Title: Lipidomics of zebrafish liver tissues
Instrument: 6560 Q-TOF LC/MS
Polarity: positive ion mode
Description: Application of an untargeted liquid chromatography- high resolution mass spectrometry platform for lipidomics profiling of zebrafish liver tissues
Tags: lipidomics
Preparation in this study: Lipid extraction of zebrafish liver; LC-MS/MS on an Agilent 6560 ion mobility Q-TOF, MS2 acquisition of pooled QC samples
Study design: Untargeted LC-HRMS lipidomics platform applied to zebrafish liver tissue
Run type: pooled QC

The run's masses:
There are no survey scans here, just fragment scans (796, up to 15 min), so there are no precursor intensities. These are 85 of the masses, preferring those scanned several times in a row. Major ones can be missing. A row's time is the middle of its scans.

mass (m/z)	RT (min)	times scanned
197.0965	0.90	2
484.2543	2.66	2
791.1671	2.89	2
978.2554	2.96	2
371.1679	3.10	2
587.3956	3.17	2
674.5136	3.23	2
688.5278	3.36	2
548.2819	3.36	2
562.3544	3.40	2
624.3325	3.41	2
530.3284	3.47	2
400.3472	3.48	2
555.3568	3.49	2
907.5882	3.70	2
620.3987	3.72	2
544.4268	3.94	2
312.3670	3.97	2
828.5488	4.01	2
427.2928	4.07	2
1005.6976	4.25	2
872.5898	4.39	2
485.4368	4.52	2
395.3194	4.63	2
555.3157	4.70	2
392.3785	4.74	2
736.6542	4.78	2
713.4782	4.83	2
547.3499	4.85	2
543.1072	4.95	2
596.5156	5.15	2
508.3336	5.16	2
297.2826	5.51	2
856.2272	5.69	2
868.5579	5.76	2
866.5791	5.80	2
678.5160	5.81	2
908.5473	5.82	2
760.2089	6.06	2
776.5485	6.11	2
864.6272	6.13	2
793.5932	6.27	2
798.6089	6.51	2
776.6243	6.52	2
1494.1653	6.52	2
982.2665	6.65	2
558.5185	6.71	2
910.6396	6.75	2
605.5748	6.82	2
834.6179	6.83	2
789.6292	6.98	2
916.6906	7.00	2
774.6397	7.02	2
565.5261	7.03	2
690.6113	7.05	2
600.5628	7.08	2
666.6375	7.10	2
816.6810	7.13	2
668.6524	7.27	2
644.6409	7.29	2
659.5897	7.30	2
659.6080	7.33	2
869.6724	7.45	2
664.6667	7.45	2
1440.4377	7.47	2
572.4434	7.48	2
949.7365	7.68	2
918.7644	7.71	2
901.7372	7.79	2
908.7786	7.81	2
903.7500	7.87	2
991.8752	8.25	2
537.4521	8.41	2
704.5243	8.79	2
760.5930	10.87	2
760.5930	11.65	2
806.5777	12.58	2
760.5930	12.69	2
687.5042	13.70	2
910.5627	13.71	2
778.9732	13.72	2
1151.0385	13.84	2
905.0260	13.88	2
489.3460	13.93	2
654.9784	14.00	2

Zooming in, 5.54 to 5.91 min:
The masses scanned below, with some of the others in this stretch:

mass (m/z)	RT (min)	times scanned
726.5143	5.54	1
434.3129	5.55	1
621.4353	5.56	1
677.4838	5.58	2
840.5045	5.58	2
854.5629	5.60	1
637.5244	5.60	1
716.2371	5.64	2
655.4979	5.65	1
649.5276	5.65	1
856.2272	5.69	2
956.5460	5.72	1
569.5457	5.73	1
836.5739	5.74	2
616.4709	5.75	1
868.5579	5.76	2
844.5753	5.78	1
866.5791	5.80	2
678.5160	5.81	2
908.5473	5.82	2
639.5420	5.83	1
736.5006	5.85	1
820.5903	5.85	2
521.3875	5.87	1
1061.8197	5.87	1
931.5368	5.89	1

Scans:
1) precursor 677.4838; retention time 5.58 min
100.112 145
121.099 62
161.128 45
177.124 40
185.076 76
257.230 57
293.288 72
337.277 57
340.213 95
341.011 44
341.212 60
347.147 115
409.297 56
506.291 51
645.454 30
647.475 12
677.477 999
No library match. No confident formula. Mass differences fit CH4O to 645.454. Low-mass fragments fit 100.112 C6H14N+.

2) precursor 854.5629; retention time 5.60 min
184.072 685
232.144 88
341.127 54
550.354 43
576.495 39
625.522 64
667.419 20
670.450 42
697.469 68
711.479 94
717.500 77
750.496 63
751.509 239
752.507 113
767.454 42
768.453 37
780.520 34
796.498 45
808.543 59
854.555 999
Ion C46H81NO11P+, likely [M+H]+ of C46H80NO11P; structure open. Confidence 0.79.
Fragment ions:
  184.072: C5H15NO4P+
  232.144: C15H20O2+•
  750.496: C45H68NO8+
  808.543: C45H79NO9P+
  854.555: C46H81NO11P+ (precursor)
Chance of each structure for C46H80NO11P [M+H]+:
  CCC=CCC(O)C=CC1C2CC(OO2)C1CC=CCCCC(=O)OC(COC(=O)CCCCCCCC=CCCCCCCCC)COP(=O)([O-])OCC[N+](C)(C)C (12%)
  PC(18:4(6Z,9Z,12Z,15Z)/PGF1alpha), CCC=CCC=CCC=CCC=CCCCCC(=O)OCC(COP(=O)([O-])OCC[N+](C)(C)C)OC(=O)CCCCCCC1C(O)CC(O)C1C=CC(O)CCCCC (9%)
  CCCCCCCCC=CCC=CCC=CCCCC(=O)OC(COC(=O)CC=CCC1C(O)CC(O)C1C=CC(O)CCCCC)COP(=O)([O-])OCC[N+](C)(C)C (3%)
  other (76%)

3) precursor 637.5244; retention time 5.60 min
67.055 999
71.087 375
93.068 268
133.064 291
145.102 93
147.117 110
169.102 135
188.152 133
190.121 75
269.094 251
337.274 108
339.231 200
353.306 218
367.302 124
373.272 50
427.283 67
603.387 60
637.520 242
Ion formula probably C42H69O4+. Confidence 0.79.
Fragment ions:
  67.055: C5H7+
  71.087: C5H11+
  133.064: C9H9O+
  145.102: C11H13+
  147.117: C11H15+
  169.102: C13H13+
  337.274: C21H37O3+
  339.231: C23H31O2+
  353.306: C22H41O3+
  373.272: C24H37O3+
  427.283: C27H39O4+
  637.520: C42H69O4+ (precursor)

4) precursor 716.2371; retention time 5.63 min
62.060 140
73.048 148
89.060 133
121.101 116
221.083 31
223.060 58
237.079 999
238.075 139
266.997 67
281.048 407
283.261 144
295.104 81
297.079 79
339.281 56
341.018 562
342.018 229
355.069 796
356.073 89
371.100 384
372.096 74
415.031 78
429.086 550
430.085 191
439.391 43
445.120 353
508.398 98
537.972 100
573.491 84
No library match. No confident formula. Low-mass fragments fit 121.101 C9H13+, 89.060 C4H9O2+, 62.060 C2H8NO+.

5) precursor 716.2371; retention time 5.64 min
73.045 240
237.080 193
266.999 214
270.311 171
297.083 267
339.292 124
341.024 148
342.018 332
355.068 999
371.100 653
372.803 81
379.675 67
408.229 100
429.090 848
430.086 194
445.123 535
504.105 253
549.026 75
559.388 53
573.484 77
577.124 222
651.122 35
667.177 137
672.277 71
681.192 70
Likely siloxane background ion. Confidence 0.95.

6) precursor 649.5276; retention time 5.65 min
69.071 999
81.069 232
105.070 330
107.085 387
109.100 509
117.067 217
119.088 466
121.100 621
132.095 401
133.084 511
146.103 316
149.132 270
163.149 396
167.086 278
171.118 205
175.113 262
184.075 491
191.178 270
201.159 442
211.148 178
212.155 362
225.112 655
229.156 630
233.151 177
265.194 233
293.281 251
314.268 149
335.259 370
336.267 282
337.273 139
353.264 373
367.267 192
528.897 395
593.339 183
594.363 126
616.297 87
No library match. No confident formula. Low-mass fragments fit 163.149 C12H19+, 149.132 C11H17+, 107.085 C8H11+, 105.070 C8H9+, 81.069 C6H9+.

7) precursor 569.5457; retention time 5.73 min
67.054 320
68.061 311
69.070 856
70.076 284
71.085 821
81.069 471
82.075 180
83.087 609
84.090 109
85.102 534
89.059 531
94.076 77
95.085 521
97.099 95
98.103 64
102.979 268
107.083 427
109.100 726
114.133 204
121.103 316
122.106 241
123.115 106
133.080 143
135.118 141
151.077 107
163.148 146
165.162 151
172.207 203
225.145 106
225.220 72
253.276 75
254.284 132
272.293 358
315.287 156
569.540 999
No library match. No confident formula. Low-mass fragments fit 172.207 C11H26N+, 163.148 C12H19+, 95.085 C7H11+, 89.059 C4H9O2+, 85.102 C6H13+, 71.085 C5H11+, 69.070 C5H9+, 67.054 C5H7+. Often a marker: 89.059 (polyethylene glycol unit); isomers are possible.

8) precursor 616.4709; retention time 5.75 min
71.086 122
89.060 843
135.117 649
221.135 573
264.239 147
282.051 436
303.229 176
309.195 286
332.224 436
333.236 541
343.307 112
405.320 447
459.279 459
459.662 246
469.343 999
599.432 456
Ion formula probably C30H66NO11+. A better scan would help confirm this.

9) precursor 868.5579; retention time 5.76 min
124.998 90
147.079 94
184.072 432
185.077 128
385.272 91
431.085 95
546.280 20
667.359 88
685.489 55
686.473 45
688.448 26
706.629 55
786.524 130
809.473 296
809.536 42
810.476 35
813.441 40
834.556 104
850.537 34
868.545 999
Ion C50H79NO9P+, likely [M+H]+ of C50H78NO9P; structure open. Confidence 0.80.
Fragment ions:
  147.079: C10H11O+
  546.280: C26H45NO9P+
  667.359: C38H54NO7P+•
  688.448: C43H63NO4P+
  809.473: C47H70O9P+
  850.537: C50H77NO8P+
  868.545: C50H79NO9P+ (precursor)

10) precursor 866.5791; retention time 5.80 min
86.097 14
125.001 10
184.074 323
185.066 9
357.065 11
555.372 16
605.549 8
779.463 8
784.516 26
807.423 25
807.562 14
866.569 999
Formula only (level 4): ion C51H81NO8P+; adduct uncertain.
Fragment ions:
  86.097: C5H12N+
  184.074: C5H15NO4P+
  866.569: C51H81NO8P+ (precursor)

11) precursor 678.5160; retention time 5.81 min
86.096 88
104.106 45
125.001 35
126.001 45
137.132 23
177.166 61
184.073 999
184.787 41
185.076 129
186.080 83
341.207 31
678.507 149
[M+H]+ of PC 28:0, C36H72NO8P (rule-based lipid annotation).
Fragment ions:
  86.096: C5H12N+
  104.106: C5H14NO+
  184.073: C5H15NO4P+
  678.507: C36H73NO8P+ (precursor)

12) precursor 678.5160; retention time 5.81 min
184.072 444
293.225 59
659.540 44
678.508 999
Ion formula probably C36H73NO8P+. Confidence 0.60.
Fragment ions:
  184.072: C5H15NO4P+
  678.508: C36H73NO8P+ (precursor)

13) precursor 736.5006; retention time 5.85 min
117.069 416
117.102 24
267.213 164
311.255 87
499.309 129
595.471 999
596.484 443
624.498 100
PE 36:6, C41H70NO8P, [M+H]+; phosphatidylethanolamine by its class-specific fragments. Sum composition; the individual chains are not resolved.
Fragment ions:
  117.069: C9H9+
  595.471: C39H63O4+
  624.498: C40H66NO4+

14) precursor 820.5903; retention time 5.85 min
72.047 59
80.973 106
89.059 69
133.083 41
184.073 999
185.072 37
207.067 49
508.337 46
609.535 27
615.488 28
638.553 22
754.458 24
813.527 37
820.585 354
Ion formula probably C47H83NO8P+. Confidence 0.87. Likely class: Glycerophospholipids.
Fragment ions:
  80.973: H2O3P+
  184.073: C5H15NO4P+
  508.337: C25H51NO7P+
  820.585: C47H83NO8P+ (precursor)

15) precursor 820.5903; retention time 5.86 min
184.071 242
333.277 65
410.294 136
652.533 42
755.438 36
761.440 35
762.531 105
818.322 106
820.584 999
Ion formula probably C47H83NO8P+.

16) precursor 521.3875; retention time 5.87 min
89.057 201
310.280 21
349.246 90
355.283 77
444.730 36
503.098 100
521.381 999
Ion formula probably C29H54NaO6+. A better scan would help confirm this.

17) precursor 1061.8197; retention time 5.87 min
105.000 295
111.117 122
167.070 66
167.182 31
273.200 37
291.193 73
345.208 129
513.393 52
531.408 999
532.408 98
Ion formula probably C60H117O10S2+. Some main peaks are unassigned, so the spectrum may be mixed.

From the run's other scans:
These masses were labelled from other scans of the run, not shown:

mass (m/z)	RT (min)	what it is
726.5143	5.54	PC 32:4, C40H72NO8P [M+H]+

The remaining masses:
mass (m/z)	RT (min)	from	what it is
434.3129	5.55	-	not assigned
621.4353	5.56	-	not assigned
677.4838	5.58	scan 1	not assigned
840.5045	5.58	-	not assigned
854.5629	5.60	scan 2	probably C46H80NO11P [M+H]+
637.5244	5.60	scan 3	tentatively C42H69O4+
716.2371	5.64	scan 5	probably a siloxane background ion
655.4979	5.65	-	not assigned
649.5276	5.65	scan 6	not assigned
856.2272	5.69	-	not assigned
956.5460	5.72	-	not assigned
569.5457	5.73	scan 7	not assigned
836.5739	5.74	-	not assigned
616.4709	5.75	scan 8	tentatively C30H66NO11+
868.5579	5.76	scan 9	probably C50H78NO9P [M+H]+
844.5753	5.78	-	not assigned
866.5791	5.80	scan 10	C51H81NO8P+
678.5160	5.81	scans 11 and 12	PC 28:0, C36H72NO8P [M+H]+
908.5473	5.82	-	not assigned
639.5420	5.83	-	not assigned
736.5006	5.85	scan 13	PE 36:6, C41H70NO8P [M+H]+
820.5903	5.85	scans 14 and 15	tentatively C47H83NO8P+
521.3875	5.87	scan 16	tentatively C29H54NaO6+
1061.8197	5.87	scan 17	tentatively C60H117O10S2+ (the spectrum may be mixed)
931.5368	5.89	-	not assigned